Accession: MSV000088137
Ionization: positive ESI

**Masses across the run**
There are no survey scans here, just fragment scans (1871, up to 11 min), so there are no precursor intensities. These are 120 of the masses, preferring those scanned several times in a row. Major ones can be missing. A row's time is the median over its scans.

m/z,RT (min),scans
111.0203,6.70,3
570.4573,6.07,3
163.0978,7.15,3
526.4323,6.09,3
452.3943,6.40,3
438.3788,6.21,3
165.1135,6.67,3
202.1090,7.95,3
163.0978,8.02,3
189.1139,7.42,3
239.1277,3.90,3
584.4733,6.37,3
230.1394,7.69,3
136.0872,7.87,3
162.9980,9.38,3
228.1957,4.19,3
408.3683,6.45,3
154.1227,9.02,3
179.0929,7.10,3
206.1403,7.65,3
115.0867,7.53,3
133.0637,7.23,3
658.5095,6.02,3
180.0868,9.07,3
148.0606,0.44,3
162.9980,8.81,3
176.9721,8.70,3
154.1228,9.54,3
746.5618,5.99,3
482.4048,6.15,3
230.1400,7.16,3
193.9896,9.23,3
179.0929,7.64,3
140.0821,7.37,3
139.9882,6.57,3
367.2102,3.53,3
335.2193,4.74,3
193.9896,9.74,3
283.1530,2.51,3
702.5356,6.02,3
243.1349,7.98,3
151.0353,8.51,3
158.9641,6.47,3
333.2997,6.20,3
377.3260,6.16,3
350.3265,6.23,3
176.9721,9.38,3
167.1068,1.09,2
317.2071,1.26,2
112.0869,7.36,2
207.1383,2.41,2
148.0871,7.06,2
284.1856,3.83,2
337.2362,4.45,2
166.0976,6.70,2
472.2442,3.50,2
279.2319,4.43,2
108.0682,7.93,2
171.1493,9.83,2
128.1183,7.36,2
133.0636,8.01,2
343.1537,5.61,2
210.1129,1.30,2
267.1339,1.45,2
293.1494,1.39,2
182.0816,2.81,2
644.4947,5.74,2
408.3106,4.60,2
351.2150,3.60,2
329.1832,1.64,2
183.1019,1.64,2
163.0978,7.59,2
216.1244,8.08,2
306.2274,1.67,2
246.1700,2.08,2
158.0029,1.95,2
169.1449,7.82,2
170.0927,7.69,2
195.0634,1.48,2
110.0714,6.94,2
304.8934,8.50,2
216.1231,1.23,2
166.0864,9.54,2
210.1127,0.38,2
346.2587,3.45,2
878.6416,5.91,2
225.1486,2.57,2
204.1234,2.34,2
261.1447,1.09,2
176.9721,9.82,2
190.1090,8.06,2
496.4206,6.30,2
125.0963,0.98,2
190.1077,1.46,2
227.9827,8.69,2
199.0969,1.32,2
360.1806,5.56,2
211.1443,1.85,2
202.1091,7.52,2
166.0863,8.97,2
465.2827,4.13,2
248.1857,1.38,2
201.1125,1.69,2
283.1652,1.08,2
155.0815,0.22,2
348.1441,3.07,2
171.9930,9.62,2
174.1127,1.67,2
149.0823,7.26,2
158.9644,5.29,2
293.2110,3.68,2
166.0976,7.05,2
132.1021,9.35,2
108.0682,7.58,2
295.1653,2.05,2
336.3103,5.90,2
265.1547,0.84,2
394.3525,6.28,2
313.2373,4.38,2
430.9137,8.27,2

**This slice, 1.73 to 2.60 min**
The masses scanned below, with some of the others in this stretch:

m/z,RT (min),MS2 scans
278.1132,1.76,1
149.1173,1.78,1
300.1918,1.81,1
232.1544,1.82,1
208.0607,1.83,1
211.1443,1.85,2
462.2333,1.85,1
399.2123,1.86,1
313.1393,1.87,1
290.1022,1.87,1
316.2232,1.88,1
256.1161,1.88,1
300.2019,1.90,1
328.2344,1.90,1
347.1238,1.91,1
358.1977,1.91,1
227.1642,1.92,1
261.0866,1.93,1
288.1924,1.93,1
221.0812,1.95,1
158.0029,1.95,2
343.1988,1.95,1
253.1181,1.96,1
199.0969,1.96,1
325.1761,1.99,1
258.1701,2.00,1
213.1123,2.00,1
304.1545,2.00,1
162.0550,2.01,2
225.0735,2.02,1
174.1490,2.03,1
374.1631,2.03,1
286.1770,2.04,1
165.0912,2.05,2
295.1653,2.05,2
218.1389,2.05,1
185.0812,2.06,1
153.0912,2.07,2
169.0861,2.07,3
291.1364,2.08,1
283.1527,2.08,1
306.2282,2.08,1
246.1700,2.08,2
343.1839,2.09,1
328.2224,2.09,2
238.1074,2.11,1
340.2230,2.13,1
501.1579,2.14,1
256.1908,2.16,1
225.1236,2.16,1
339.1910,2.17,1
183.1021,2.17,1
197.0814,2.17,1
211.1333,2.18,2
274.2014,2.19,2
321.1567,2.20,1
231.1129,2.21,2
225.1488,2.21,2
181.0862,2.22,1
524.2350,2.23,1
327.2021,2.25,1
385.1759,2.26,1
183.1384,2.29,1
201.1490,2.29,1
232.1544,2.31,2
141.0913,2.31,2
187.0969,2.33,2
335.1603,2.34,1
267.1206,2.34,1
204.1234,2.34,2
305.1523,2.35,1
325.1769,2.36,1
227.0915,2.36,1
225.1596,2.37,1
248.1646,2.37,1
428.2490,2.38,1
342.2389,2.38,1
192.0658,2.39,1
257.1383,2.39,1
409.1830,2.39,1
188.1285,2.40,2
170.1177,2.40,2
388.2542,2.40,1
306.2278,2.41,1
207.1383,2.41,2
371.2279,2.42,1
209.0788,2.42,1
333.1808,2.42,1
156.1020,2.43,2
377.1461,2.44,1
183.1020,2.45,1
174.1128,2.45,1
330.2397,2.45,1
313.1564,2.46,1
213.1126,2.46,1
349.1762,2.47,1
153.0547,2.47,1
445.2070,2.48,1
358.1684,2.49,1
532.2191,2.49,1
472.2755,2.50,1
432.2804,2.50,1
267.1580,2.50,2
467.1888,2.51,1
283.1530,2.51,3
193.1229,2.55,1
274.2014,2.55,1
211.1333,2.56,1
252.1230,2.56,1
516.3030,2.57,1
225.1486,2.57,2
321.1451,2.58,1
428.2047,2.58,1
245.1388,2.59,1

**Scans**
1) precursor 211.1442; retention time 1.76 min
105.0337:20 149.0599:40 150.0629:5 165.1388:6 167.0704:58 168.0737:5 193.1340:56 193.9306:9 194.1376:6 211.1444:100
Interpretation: Ion formula C11H19N2O2+; adduct and structure open.

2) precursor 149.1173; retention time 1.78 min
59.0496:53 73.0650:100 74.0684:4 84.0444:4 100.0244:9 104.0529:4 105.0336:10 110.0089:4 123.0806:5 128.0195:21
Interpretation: C7H17O3+; most likely C7H16O3 as [M+H]+. No structure assigned. Likely class: Organooxygen compounds.
Annotated peaks:
  m/z 59.0496 C3H7O+ (C4H10O2 lost)
  m/z 73.0650 C4H9O+ (C3H8O2 lost)

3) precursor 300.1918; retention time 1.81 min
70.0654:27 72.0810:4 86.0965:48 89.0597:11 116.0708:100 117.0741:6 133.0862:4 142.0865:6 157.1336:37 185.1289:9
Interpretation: C14H26N3O4+; most likely C14H25N3O4 as [M+H]+. No structure assigned. Likely class: Carboxylic acids and derivatives.
Annotated peaks:
  m/z 70.0654 C4H8N+
  m/z 72.0810 C4H10N+
  m/z 86.0965 C5H12N+
  m/z 116.0708 C5H10NO2+
  m/z 142.0865 C7H12NO2+
  m/z 157.1336 C8H17N2O+
  m/z 185.1289 C9H17N2O2+
Structure candidates for C14H25N3O4 [M+H]+, most likely first:
  Ala-Ile-Pro, CCC(C)C(NC(=O)C(C)N)C(=O)N1CCCC1C(=O)O 0.50
  Ala-Leu-Pro, CC(C)CC(NC(=O)C(C)N)C(=O)N1CCCC1C(=O)O 0.04
  Leu-Ala-Pro, CC(C)CC(N)C(=O)NC(C)C(=O)N1CCCC1C(=O)O 0.03
  none of these 0.43

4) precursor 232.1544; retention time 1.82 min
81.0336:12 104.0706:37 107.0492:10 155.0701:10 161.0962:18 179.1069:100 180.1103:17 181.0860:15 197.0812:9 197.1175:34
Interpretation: Ion formula C11H22NO4+; adduct and structure open.
Annotated peaks:
  m/z 81.0336 C5H5O+
  m/z 107.0492 C7H7O+
  m/z 155.0701 C8H11O3+
  m/z 161.0962 C11H13O+
  m/z 179.1069 C11H15O2+ (2 H2O + NH3 lost)
  m/z 197.1175 C11H17O3+ (H2O + NH3 lost)

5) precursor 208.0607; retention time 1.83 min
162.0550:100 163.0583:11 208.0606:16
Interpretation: C10H10NO4+; most likely C10H9NO4 as [M+H]+. No structure assigned.
Annotated peaks:
  m/z 162.0550 C9H8NO2+ (CH2O2 lost)
  m/z 208.0606 C10H10NO4+ precursor

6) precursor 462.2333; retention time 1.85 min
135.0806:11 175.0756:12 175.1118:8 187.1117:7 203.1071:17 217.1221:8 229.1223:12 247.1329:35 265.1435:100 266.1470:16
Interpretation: C21H36NO10+; most likely C21H32O10 as [M+NH4]+. No structure assigned. Likely class: Prenol lipids.
Annotated peaks:
  m/z 135.0806 C9H11O+
  m/z 175.0756 C11H11O2+
  m/z 175.1118 C12H15O+
  m/z 187.1117 C13H15O+
  m/z 203.1071 C13H15O2+
  m/z 217.1221 C14H17O2+
  m/z 229.1223 C15H17O2+
  m/z 247.1329 C15H19O3+
  m/z 265.1435 C15H21O4+
Structure candidates for C21H32O10 [M+NH4]+, most likely first:
  dihydrophaseic acid 4-O-glucoside, CC(C=CC1(O)C2(C)COC1(C)CC(OC1OC(CO)C(O)C(O)C1O)C2)=CC(=O)O 0.27
  CC1C2(OC3OC(CO)C(O)C(O)C3O)CC34CC(=O)OC3(CC(O)C4C)C1(C)CO2 0.05
  none of these 0.68

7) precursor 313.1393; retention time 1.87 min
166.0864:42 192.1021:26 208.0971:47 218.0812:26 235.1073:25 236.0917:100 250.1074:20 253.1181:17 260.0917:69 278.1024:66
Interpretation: C14H21N2O6+; most likely C14H20N2O6 as [M+H]+. No structure assigned.
Annotated peaks:
  m/z 166.0864 C9H12NO2+
  m/z 192.1021 C11H14NO2+
  m/z 208.0971 C11H14NO3+
  m/z 218.0812 C12H12NO3+
  m/z 235.1073 C12H15N2O3+ (C2H6O3 lost)
  m/z 236.0917 C12H14NO4+ (C2H7NO2 lost)
  m/z 250.1074 C13H16NO4+ (CH5NO2 lost)
  m/z 253.1181 C12H17N2O4+ (C2H4O2 lost)
  m/z 260.0917 C14H14NO4+ (2 H2O + NH3 lost)
  m/z 278.1024 C14H16NO5+ (H2O + NH3 lost)

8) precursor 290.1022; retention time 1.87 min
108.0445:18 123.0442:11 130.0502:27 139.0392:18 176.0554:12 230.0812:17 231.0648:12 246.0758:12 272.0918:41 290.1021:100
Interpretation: Ion formula C15H16NO5+; adduct and structure open.
Annotated peaks:
  m/z 108.0445 C6H6NO+
  m/z 123.0442 C7H7O2+
  m/z 130.0502 C5H8NO3+
  m/z 139.0392 C7H7O3+
  m/z 176.0554 C6H10NO5+
  m/z 230.0812 C13H12NO3+ (C2H4O2 lost)
  m/z 231.0648 C13H11O4+ (C2H5NO lost)
  m/z 246.0758 C13H12NO4+ (C2H4O lost)
  m/z 272.0918 C15H14NO4+ (H2O lost)
  m/z 290.1021 C15H16NO5+ precursor

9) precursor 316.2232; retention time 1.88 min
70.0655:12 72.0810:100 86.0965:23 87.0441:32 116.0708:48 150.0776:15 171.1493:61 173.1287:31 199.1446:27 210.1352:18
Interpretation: C15H30N3O4+; most likely C15H29N3O4 as [M+H]+. No structure assigned.
Annotated peaks:
  m/z 70.0655 C4H8N+
  m/z 72.0810 C4H10N+
  m/z 86.0965 C5H12N+
  m/z 87.0441 C4H7O2+
  m/z 116.0708 C5H10NO2+
  m/z 171.1493 C9H19N2O+
  m/z 173.1287 C8H17N2O2+
  m/z 199.1446 C10H19N2O2+

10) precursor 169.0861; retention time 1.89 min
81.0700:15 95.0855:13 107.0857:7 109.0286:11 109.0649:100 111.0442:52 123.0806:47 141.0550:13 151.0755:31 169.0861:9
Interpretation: Ion formula C9H13O3+; adduct and structure open.
Annotated peaks:
  m/z 81.0700 C6H9+ (C3H4O3 lost)
  m/z 95.0855 C7H11+ (C2H2O3 lost)
  m/z 107.0857 C8H11+ (CH2O3 lost)
  m/z 109.0286 C6H5O2+ (C3H8O lost)
  m/z 109.0649 C7H9O+ (C2H4O2 lost)
  m/z 111.0442 C6H7O2+ (C3H6O lost)
  m/z 123.0806 C8H11O+ (CH2O2 lost)
  m/z 141.0550 C7H9O3+ (C2H4 lost)
  m/z 151.0755 C9H11O2+ (H2O lost)
  m/z 169.0861 C9H13O3+ precursor
Structure candidates for C9H12O3 [M+H]+, most likely first:
  3-methyl-2-(3-oxobutyl)-2H-furan-5-one, CC(=O)CCC1OC(=O)C=C1C 0.16
  Epoxyoxophorone, CC1(C)CC(=O)C2OC2(C)C1=O 0.04
  2-(3-oxobutyl)cyclopentane-1,3-dione, CC(=O)CCC1C(=O)CCC1=O 0.03
  CC(=O)CCC1=C(C)COC1=O (in silico) 0.03
  none of these 0.74

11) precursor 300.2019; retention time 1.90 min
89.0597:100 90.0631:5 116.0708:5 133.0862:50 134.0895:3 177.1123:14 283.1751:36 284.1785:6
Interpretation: Hexaethylene glycol, OCCOCCOCCOCCOCCOCCO; C12H26O7, [M+NH4]+. No standard was run. Likely class: Organooxygen compounds.
Annotated peaks:
  m/z 89.0597 C4H9O2+
  m/z 133.0862 C6H13O3+
  m/z 283.1751 C12H27O7+ (NH3 lost)
Structure candidates for C12H26O7 [M+NH4]+, most likely first:
  Hexaethylene glycol, OCCOCCOCCOCCOCCOCCO 0.94
  none of these 0.06

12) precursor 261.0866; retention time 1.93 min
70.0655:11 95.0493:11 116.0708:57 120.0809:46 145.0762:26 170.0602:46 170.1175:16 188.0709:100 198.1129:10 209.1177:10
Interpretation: C13H13N2O4+; most likely C13H12N2O4 as [M+H]+. No structure assigned.
Annotated peaks:
  m/z 70.0655 C4H8N+
  m/z 95.0493 C6H7O+
  m/z 120.0809 C8H10N+
  m/z 145.0762 C9H9N2+
  m/z 170.0602 C11H8NO+ (C2H5NO3 lost)
  m/z 188.0709 C11H10NO2+ (C2H3NO2 lost)
Structure candidates for C13H12N2O4 [M+H]+, most likely first:
  O=C(O)C1Cc2c([nH]c3ccccc23)C(C(=O)O)N1 0.49
  none of these 0.51

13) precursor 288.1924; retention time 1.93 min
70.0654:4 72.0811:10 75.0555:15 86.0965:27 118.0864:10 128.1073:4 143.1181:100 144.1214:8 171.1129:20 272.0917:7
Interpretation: C13H26N3O4+; most likely C13H25N3O4 as [M+H]+. No structure assigned.
Annotated peaks:
  m/z 72.0811 C4H10N+
  m/z 75.0555 C2H7N2O+
  m/z 86.0965 C5H12N+
  m/z 118.0864 C5H12NO2+
  m/z 143.1181 C7H15N2O+
  m/z 171.1129 C8H15N2O2+
Structure candidates for C13H25N3O4 [M+H]+, most likely first:
  Gly-Ile-Val, CCC(C)C(NC(=O)CN)C(=O)NC(C(=O)O)C(C)C 0.23
  Gly-Leu-Val, CC(C)CC(NC(=O)CN)C(=O)NC(C(=O)O)C(C)C 0.07
  none of these 0.70

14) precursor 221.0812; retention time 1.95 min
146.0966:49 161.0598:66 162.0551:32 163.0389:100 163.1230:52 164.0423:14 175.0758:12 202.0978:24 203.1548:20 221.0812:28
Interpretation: [M+H]+ of C12H12O4; a weak lead is hispolon, CC(=O)C=C(O)C=Cc1ccc(O)c(O)c1 or something close to it.

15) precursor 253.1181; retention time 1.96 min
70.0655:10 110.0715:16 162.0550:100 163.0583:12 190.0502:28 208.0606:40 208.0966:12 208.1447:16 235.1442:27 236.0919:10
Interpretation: Ion formula C12H17N2O4+; adduct and structure open.
Annotated peaks:
  m/z 70.0655 C4H8N+
  m/z 162.0550 C9H8NO2+ (C3H9NO2 lost)
  m/z 190.0502 C10H8NO3+
  m/z 208.0606 C10H10NO4+ (C2H7N lost)
  m/z 208.0966 C11H14NO3+ (CH3NO lost)
  m/z 236.0919 C12H14NO4+ (NH3 lost)

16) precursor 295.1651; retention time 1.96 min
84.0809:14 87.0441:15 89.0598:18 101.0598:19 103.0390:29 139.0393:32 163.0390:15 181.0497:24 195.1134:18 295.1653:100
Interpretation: C15H23N2O4+; most likely C15H22N2O4 as [M+H]+. No structure assigned.
Annotated peaks:
  m/z 84.0809 C5H10N+
  m/z 87.0441 C4H7O2+
  m/z 101.0598 C5H9O2+
  m/z 103.0390 C4H7O3+
  m/z 139.0393 C7H7O3+
  m/z 163.0390 C9H7O3+
  m/z 181.0497 C9H9O4+
  m/z 195.1134 C10H15N2O2+
  m/z 295.1653 C15H23N2O4+ precursor

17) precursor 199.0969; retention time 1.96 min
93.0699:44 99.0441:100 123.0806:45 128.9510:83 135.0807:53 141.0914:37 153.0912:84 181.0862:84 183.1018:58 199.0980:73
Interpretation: Best formula C10H14O4 as [M+H]+; not identified further.
Annotated peaks:
  m/z 93.0699 C7H9+
  m/z 99.0441 C5H7O2+
  m/z 123.0806 C8H11O+ (C2H4O3 lost)
  m/z 135.0807 C9H11O+ (CH2O2 + H2O lost)
  m/z 141.0914 C8H13O2+ (C2H2O2 lost)
  m/z 153.0912 C9H13O2+ (CH2O2 lost)
  m/z 181.0862 C10H13O3+ (H2O lost)
  m/z 199.0980 C10H15O4+ precursor

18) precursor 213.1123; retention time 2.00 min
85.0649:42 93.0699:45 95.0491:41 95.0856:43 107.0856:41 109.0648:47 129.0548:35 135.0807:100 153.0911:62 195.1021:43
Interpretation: Precursor ion composition C11H17O4+; no structure assigned.
Annotated peaks:
  m/z 85.0649 C5H9O+
  m/z 93.0699 C7H9+
  m/z 95.0491 C6H7O+
  m/z 95.0856 C7H11+
  m/z 107.0856 C8H11+
  m/z 109.0648 C7H9O+
  m/z 129.0548 C6H9O3+ (C5H8O lost)
  m/z 135.0807 C9H11O+ (C2H6O3 lost)
  m/z 153.0911 C9H13O2+ (C2H4O2 lost)
  m/z 195.1021 C11H15O3+ (H2O lost)

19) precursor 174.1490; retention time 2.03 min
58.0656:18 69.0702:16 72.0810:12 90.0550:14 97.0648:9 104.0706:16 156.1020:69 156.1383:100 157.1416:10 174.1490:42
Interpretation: Ion formula C9H20NO2+; adduct and structure open.
Annotated peaks:
  m/z 58.0656 C3H8N+
  m/z 69.0702 C5H9+
  m/z 72.0810 C4H10N+
  m/z 90.0550 C3H8NO2+ (C6H12 lost)
  m/z 97.0648 C6H9O+
  m/z 104.0706 C4H10NO2+ (C5H10 lost)
  m/z 156.1383 C9H18NO+ (H2O lost)
  m/z 174.1490 C9H20NO2+ precursor
Structure candidates for C9H19NO2 [M+H]+, most likely first:
  9-aminononanoic acid, NCCCCCCCCC(=O)O 0.20
  none of these 0.80

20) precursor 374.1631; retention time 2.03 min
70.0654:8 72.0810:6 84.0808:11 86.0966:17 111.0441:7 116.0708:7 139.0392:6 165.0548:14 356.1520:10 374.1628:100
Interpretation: Formula candidates: C20H25ClN3O2+ 0.51; C17H28NO6S+ 0.38; C19H25N3O3P+ 0.11. The first would be C20H24ClN3O2 as [M+H]+. If C20H25ClN3O2+: assigned ions: 356.1520 C20H23ClN3O+, 116.0708 C5H10NO2+, 111.0441 C6H7O2+, 86.0966 C5H12N+, 84.0808 C5H10N+, 72.0810 C4H10N+, 70.0654 C4H8N+. Mass differences fit H2O to 356.1520.

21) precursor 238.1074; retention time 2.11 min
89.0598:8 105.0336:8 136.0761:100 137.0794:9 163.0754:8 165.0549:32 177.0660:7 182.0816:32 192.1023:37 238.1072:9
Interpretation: C12H15NO4, [M+H]+: CCC(=O)NC(Cc1ccc(O)cc1)C(=O)O or an isomer (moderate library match).
Annotated peaks:
  m/z 89.0598 C4H9O2+
  m/z 136.0761 C8H10NO+
  m/z 165.0549 C9H9O3+ (C3H7NO lost)
  m/z 182.0816 C9H12NO3+ (C3H4O lost)
  m/z 192.1023 C11H14NO2+ (CH2O2 lost)
  m/z 238.1072 C12H16NO4+ precursor

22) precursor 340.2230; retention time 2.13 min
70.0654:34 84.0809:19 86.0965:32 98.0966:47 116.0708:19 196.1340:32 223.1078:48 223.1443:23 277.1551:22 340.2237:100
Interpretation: Ion formula C17H30N3O4+; adduct and structure open.
Annotated peaks:
  m/z 70.0654 C4H8N+
  m/z 84.0809 C5H10N+
  m/z 86.0965 C5H12N+
  m/z 98.0966 C6H12N+
  m/z 116.0708 C5H10NO2+
  m/z 196.1340 C11H18NO2+
  m/z 223.1078 C11H15N2O3+
  m/z 223.1443 C12H19N2O2+
  m/z 277.1551 C15H21N2O3+
  m/z 340.2237 C17H30N3O4+ precursor
Structure candidates for C17H26N2O4 [M+NH4]+, most likely first:
  O=C(O)C1CCCN1C(=O)CNC12CC3CC(CC(O)(C3)C1)C2 0.28
  none of these 0.72

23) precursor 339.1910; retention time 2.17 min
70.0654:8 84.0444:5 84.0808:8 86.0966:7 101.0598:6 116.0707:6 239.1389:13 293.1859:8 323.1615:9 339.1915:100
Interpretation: Tentative composition C17H27N2O5+.
Annotated peaks:
  m/z 70.0654 C4H8N+
  m/z 84.0444 C4H6NO+
  m/z 84.0808 C5H10N+
  m/z 86.0966 C5H12N+
  m/z 101.0598 C5H9O2+
  m/z 116.0707 C5H10NO2+
  m/z 239.1389 C12H19N2O3+
  m/z 293.1859 C16H25N2O3+ (CH2O2 lost)
  m/z 323.1615 C16H23N2O5+ (CH4 lost)
  m/z 339.1915 C17H27N2O5+ precursor

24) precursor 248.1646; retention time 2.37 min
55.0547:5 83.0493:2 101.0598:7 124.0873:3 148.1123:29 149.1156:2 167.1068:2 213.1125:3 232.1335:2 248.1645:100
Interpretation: C15H22NO2+; most likely C15H21NO2 as [M+H]+. No structure assigned.
Annotated peaks:
  m/z 55.0547 C4H7+
  m/z 83.0493 C5H7O+
  m/z 101.0598 C5H9O2+
  m/z 148.1123 C10H14N+
  m/z 167.1068 C10H15O2+ (C5H7N lost)
  m/z 232.1335 C14H18NO2+ (CH4 lost)
  m/z 248.1645 C15H22NO2+ precursor

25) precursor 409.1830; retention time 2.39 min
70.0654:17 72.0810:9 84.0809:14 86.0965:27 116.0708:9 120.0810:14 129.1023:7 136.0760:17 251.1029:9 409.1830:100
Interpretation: Formula candidates: C17H25N6O6+ 0.36. Fragments with one fitting formula: 136.0760 C8H10NO+, 129.1023 C6H13N2O+, 120.0810 C8H10N+, 116.0708 C5H10NO2+, 86.0965 C5H12N+, 84.0809 C5H10N+, 72.0810 C4H10N+, 70.0654 C4H8N+.

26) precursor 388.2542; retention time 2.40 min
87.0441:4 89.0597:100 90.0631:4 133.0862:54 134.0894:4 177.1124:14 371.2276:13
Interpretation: Likely Octaethylene glycol, OCCOCCOCCOCCOCCOCCOCCOCCO (C16H34O9, [M+NH4]+). Likely class: Organooxygen compounds.
Annotated peaks:
  m/z 89.0597 C4H9O2+
  m/z 133.0862 C6H13O3+
  m/z 177.1124 C8H17O4+
  m/z 371.2276 C16H35O9+ (NH3 lost)
Structure candidates for C16H34O9 [M+NH4]+, most likely first:
  Octaethylene glycol, OCCOCCOCCOCCOCCOCCOCCOCCO 0.89
  none of these 0.11

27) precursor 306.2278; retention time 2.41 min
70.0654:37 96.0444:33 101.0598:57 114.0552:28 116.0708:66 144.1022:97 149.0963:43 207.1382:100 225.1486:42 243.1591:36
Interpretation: Ion formula C15H32NO5+; adduct and structure open. Another ion of the same compound would help confirm this.
Annotated peaks:
  m/z 70.0654 C4H8N+
  m/z 96.0444 C5H6NO+
  m/z 101.0598 C5H9O2+
  m/z 114.0552 C5H8NO2+
  m/z 116.0708 C5H10NO2+
  m/z 144.1022 C7H14NO2+
  m/z 149.0963 C10H13O+
  m/z 207.1382 C13H19O2+
  m/z 225.1486 C13H21O3+
  m/z 243.1591 C13H23O4+

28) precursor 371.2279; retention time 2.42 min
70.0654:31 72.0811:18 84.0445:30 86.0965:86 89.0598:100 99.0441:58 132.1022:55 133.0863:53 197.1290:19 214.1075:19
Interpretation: Elutes with scan 26, and the two masses fit one molecule, C16H34O9, as [M+NH4]+ there and [M+H]+ here. Going by this scan only: Formula candidates: C17H31N4O5+ 0.09. Fragments with one fitting formula: 133.0863 C6H13O3+, 132.1022 C6H14NO2+, 99.0441 C5H7O2+, 89.0598 C4H9O2+, 86.0965 C5H12N+, 84.0445 C4H6NO+, 72.0811 C4H10N+, 70.0654 C4H8N+.

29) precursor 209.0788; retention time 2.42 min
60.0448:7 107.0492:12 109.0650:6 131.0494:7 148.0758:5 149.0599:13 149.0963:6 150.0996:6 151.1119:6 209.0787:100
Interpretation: Fragments with one fitting formula: 109.0650 C7H9O+, 60.0448 C2H6NO+.

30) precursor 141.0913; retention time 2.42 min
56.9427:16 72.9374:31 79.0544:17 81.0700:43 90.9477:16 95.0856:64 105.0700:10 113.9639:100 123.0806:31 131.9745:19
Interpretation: Ion formula C8H13O2+; adduct and structure open. Some main peaks are unassigned, so the spectrum may be mixed.

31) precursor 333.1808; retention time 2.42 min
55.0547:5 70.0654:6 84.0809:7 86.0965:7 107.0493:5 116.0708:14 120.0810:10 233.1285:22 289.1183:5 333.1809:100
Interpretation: Tentative composition C18H25N2O4+.
Annotated peaks:
  m/z 55.0547 C4H7+
  m/z 70.0654 C4H8N+
  m/z 84.0809 C5H10N+
  m/z 86.0965 C5H12N+
  m/z 107.0493 C7H7O+
  m/z 116.0708 C5H10NO2+
  m/z 120.0810 C8H10N+
  m/z 233.1285 C13H17N2O2+
  m/z 289.1183 C15H17N2O4+ (C3H8 lost)
  m/z 333.1809 C18H25N2O4+ precursor

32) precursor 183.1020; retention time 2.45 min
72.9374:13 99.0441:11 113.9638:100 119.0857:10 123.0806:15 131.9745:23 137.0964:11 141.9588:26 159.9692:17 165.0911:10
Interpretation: Reads as inorganic or metal-containing ion.

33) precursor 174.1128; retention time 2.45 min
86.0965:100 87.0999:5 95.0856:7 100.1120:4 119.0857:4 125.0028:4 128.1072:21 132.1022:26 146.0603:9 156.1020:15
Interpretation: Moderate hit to N-acetyl-l-leucine, CC(=O)NC(CC(C)C)C(=O)O; C8H15NO3 as [M+H]+. The formula is firmer than the structure. Class: Organic acids and derivatives / Carboxylic acids and derivatives.
Annotated peaks:
  m/z 86.0965 C5H12N+ (C3H4O3 lost)
  m/z 128.1072 C7H14NO+ (CH2O2 lost)
  m/z 132.1022 C6H14NO2+ (C2H2O lost)
  m/z 156.1020 C8H14NO2+ (H2O lost)

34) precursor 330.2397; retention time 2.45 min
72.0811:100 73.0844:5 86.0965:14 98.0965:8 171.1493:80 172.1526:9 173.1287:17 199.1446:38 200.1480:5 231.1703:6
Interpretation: C16H32N3O4+; most likely C16H31N3O4 as [M+H]+. No structure assigned.
Annotated peaks:
  m/z 72.0811 C4H10N+
  m/z 86.0965 C5H12N+
  m/z 98.0965 C6H12N+
  m/z 171.1493 C9H19N2O+
  m/z 173.1287 C8H17N2O2+
  m/z 199.1446 C10H19N2O2+
  m/z 231.1703 C11H23N2O3+ (C5H9NO lost)
Structure candidates for C16H31N3O4 [M+H]+, most likely first:
  Val-Val-Leu, CC(C)CC(NC(=O)C(NC(=O)C(N)C(C)C)C(C)C)C(=O)O 0.29
  Val-Val-Ile, CCC(C)C(NC(=O)C(NC(=O)C(N)C(C)C)C(C)C)C(=O)O 0.18
  none of these 0.53

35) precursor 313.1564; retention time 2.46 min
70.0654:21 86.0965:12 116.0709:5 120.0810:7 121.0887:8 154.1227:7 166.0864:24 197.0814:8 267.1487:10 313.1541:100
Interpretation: Fragments with one fitting formula: 154.1227 C9H16NO+, 120.0810 C8H10N+, 116.0709 C5H10NO2+, 86.0965 C5H12N+, 70.0654 C4H8N+.

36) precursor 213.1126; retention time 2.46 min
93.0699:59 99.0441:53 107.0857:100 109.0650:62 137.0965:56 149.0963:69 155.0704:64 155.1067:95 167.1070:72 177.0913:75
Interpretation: Mass differences fit 2 H2O to 177.0913, CH2O2 to 167.1070, CH2O2 + H2O to 149.0963. Fragments with one fitting formula: 155.1067 C9H15O2+, 155.0704 C8H11O3+, 149.0963 C10H13O+, 137.0965 C9H13O+, 109.0650 C7H9O+, 107.0857 C8H11+, 99.0441 C5H7O2+, 93.0699 C7H9+.

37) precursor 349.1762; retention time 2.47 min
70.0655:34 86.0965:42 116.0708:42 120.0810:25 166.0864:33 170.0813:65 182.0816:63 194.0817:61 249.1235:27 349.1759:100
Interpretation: Tentative composition C18H25N2O5+. A better scan would help confirm this.
Annotated peaks:
  m/z 70.0655 C4H8N+
  m/z 86.0965 C5H12N+
  m/z 116.0708 C5H10NO2+
  m/z 120.0810 C8H10N+
  m/z 166.0864 C9H12NO2+
  m/z 170.0813 C8H12NO3+
  m/z 182.0816 C9H12NO3+
  m/z 194.0817 C10H12NO3+
  m/z 249.1235 C13H17N2O3+
  m/z 349.1759 C18H25N2O5+ precursor

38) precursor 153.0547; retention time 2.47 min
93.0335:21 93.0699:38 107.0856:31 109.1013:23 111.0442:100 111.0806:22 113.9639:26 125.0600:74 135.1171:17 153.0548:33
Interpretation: Ion formula C8H9O3+; adduct and structure open.
Annotated peaks:
  m/z 93.0335 C6H5O+ (C2H4O2 lost)
  m/z 111.0442 C6H7O2+ (C2H2O lost)
  m/z 125.0600 C7H9O2+ (CO lost)
  m/z 153.0548 C8H9O3+ precursor

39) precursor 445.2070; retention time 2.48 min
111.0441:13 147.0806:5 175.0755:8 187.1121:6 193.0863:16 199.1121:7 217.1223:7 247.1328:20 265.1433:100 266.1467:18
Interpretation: C21H32O10, [M+H]+, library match (level 2). SMILES CC(C=CC1(O)C2(C)COC1(C)CC(OC1OC(CO)C(O)C(O)C1O)C2)=CC(=O)O Regioisomers cannot be ruled out by MS2. Compound class: Lipids and lipid-like molecules > Prenol lipids.
Annotated peaks:
  m/z 111.0441 C6H7O2+
  m/z 147.0806 C10H11O+
  m/z 175.0755 C11H11O2+
  m/z 187.1121 C13H15O+
  m/z 193.0863 C11H13O3+
  m/z 199.1121 C14H15O+
  m/z 217.1223 C14H17O2+
  m/z 247.1328 C15H19O3+
  m/z 265.1433 C15H21O4+

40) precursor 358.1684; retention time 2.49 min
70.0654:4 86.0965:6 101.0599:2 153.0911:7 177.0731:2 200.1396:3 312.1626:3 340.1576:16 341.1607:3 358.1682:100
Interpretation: Formula candidates: C17H28NO5S+ 0.88. If C17H28NO5S+: assigned ions: 340.1576 C17H26NO4S+, 312.1626 C16H26NO3S+, 177.0731 C11H13S+, 153.0911 C9H13O2+, 101.0599 C5H9O2+, 86.0965 C5H12N+, 70.0654 C4H8N+. Mass differences fit H2O to 340.1576, CH2O2 to 312.1626.

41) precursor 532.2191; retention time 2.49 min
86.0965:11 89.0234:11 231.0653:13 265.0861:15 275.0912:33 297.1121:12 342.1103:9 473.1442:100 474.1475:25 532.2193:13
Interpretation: Tentative composition C27H34NO10+. A better scan would help confirm this.
Annotated peaks:
  m/z 86.0965 C5H12N+
  m/z 89.0234 C3H5O3+
  m/z 231.0653 C13H11O4+
  m/z 265.0861 C17H13O3+
  m/z 275.0912 C15H15O5+
  m/z 297.1121 C18H17O4+
  m/z 473.1442 C24H25O10+ (C3H9N lost)
  m/z 532.2193 C27H34NO10+ precursor

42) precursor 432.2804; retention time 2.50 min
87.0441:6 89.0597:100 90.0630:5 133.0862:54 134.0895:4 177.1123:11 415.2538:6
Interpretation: Likely Nonaethylene glycol, OCCOCCOCCOCCOCCOCCOCCOCCOCCO (C18H38O10, [M+NH4]+). Likely class: Organooxygen compounds.
Annotated peaks:
  m/z 87.0441 C4H7O2+
  m/z 89.0597 C4H9O2+
  m/z 133.0862 C6H13O3+
  m/z 177.1123 C8H17O4+
  m/z 415.2538 C18H39O10+ (NH3 lost)
Structure candidates for C18H38O10 [M+NH4]+, most likely first:
  Nonaethylene glycol, OCCOCCOCCOCCOCCOCCOCCOCCOCCO 0.88
  none of these 0.12

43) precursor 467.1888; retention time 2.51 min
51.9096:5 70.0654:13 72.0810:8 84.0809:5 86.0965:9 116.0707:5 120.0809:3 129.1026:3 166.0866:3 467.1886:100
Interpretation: Appears at about the same time as scan 39, and the two masses fit one molecule, C21H32O10, as [M+H]+ there and [M+Na]+ here. Going by this scan only: Formula candidates: C19H27N6O8+ 0.38. Fragments with one fitting formula: 166.0866 C9H12NO2+, 129.1026 C6H13N2O+, 120.0809 C8H10N+, 116.0707 C5H10NO2+, 86.0965 C5H12N+, 84.0809 C5H10N+, 72.0810 C4H10N+, 70.0654 C4H8N+.

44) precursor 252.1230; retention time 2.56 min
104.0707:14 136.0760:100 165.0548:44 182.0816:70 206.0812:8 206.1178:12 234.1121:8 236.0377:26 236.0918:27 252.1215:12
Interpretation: C13H17NO4, [M+H]+: Tyr-C4:0 or an isomer (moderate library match). CCCC(=O)NC(Cc1ccc(O)cc1)C(=O)O.
Annotated peaks:
  m/z 136.0760 C8H10NO+
  m/z 165.0548 C9H9O3+ (C4H9NO lost)
  m/z 182.0816 C9H12NO3+ (C4H6O lost)
  m/z 206.1178 C12H16NO2+ (CH2O2 lost)
  m/z 252.1215 C13H18NO4+ precursor

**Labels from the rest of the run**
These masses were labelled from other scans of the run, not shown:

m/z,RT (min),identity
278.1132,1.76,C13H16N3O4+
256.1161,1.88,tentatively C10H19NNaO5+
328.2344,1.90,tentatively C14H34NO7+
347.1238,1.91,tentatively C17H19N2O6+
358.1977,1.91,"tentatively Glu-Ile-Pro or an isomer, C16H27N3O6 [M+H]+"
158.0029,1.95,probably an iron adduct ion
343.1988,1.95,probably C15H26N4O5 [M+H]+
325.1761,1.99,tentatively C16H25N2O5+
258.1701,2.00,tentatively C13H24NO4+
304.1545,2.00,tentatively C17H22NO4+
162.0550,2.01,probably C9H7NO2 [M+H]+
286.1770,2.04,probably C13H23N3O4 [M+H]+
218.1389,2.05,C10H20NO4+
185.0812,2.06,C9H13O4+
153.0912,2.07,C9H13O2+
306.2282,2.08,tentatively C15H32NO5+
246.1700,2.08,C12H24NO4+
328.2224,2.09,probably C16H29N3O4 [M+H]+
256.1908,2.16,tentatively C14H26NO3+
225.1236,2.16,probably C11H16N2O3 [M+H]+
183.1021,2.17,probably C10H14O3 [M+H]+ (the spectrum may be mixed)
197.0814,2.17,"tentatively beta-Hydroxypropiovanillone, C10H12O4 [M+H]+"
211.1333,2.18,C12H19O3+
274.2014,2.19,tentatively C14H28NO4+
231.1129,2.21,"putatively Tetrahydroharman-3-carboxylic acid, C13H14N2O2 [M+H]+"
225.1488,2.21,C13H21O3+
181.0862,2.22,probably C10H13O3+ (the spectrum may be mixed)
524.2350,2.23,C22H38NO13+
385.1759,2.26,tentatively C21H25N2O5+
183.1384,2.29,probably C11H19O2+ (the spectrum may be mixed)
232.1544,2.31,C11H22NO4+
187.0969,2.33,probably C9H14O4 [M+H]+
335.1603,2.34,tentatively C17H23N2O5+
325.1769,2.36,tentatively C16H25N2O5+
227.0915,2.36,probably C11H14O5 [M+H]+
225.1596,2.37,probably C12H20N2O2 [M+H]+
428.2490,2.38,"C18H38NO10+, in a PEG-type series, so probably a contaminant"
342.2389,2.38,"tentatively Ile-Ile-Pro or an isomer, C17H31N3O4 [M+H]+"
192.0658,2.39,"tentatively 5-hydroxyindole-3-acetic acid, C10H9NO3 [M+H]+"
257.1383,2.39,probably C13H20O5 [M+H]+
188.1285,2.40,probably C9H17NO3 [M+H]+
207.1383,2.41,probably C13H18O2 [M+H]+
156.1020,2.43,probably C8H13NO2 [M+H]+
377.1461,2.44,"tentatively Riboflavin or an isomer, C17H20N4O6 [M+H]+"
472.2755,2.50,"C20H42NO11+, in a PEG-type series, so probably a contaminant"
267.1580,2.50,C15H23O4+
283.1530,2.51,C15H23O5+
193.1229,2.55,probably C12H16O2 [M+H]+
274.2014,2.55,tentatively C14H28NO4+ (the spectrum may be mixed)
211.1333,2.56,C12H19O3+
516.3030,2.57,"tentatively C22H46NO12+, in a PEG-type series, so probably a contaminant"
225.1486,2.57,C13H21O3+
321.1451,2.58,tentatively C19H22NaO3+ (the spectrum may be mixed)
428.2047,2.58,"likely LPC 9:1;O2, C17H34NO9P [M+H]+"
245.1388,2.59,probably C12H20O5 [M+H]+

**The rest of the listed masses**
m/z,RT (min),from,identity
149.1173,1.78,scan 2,probably C7H16O3 [M+H]+
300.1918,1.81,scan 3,probably C14H25N3O4 [M+H]+
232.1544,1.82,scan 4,C11H22NO4+
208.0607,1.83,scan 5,probably C10H9NO4 [M+H]+
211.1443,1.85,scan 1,probably C11H19N2O2+
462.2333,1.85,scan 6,probably C21H32O10 [M+NH4]+
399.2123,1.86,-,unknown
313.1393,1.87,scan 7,probably C14H20N2O6 [M+H]+
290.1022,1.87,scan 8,C15H16NO5+
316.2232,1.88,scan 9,probably C15H29N3O4 [M+H]+
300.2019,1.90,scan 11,"Hexaethylene glycol, C12H26O7 [M+NH4]+, usually a lab contaminant"
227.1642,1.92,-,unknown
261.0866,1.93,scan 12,probably C13H12N2O4 [M+H]+
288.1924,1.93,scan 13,probably C13H25N3O4 [M+H]+
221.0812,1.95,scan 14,"tentatively hispolon or an isomer, C12H12O4 [M+H]+"
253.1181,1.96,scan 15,C12H17N2O4+
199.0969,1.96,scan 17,probably C10H14O4 [M+H]+
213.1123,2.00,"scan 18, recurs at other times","C11H17O4+ (perhaps background, or a peak's tail)"
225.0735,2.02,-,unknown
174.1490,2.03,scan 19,C9H20NO2+
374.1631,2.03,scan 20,unknown
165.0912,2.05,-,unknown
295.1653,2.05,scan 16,probably C15H22N2O4 [M+H]+
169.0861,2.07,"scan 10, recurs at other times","C9H13O3+ (perhaps background, or a peak's tail)"
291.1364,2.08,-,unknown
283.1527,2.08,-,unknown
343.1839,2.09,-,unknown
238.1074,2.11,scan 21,"tentatively CCC(=O)NC(Cc1ccc(O)cc1)C(=O)O or an isomer, C12H15NO4 [M+H]+"
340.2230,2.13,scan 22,C17H30N3O4+
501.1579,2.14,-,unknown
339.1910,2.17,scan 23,tentatively C17H27N2O5+
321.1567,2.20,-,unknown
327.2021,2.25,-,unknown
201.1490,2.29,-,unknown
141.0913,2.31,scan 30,probably C8H13O2+ (the spectrum may be mixed)
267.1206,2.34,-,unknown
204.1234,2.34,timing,probably [M+NH4]+ of the molecule that gives 187.0969 (C9H14O4)
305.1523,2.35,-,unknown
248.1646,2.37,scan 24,probably C15H21NO2 [M+H]+
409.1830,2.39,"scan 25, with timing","probably [M+K]+ of the molecule that gives 388.2542 (likely Octaethylene glycol), usually a lab contaminant"
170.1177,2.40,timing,probably [M+H-H2O]+ of the molecule that gives 188.1285 (C9H17NO3)
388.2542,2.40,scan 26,"likely Octaethylene glycol, C16H34O9 [M+NH4]+, usually a lab contaminant"
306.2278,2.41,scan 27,probably C15H32NO5+
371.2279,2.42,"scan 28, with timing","probably [M+H]+ of the molecule that gives 388.2542 (likely Octaethylene glycol), usually a lab contaminant"
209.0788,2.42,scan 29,unknown
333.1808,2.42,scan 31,tentatively C18H25N2O4+
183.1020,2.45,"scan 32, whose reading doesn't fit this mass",unknown
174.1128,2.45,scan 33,"tentatively N-acetyl-l-leucine or an isomer, C8H15NO3 [M+H]+"
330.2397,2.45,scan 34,probably C16H31N3O4 [M+H]+
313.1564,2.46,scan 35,unknown
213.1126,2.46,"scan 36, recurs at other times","unknown (perhaps background, or a peak's tail)"
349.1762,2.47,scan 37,tentatively C18H25N2O5+
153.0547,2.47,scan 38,C8H9O3+
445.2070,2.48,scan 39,"putatively CC(C=CC1(O)C2(C)COC1(C)CC(OC1OC(CO)C(O)C(O)C1O)C2)=CC(=O)O or an isomer, C21H32O10 [M+H]+"
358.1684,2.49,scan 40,unknown
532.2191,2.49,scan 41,tentatively C27H34NO10+
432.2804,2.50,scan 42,"likely Nonaethylene glycol, C18H38O10 [M+NH4]+, usually a lab contaminant"
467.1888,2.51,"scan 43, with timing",probably [M+Na]+ of the molecule that gives 445.2070 (C21H32O10)
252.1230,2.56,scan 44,"tentatively Tyr-C4:0 or an isomer, C13H17NO4 [M+H]+"

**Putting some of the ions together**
- At 2.33 min, 2 masses probably come from one molecule, C9H14O4: 187.0969 [M+H]+ and 204.1234 [M+NH4]+.
- At 2.40 min, 2 masses probably come from one molecule, C9H17NO3: 188.1285 [M+H]+ and 170.1177 [M+H-H2O]+.
- At 2.40 min, 3 masses probably come from one molecule, likely Octaethylene glycol (C16H34O9), usually a lab contaminant: 388.2542 [M+NH4]+, 371.2279 [M+H]+ and 409.1830 [M+K]+.
- At 2.48 min, 2 masses probably come from one molecule, putatively CC(C=CC1(O)C2(C)COC1(C)CC(OC1OC(CO)C(O)C(O)C1O)C2)=CC(=O)O or an isomer (C21H32O10): 445.2070 [M+H]+ and 467.1888 [M+Na]+.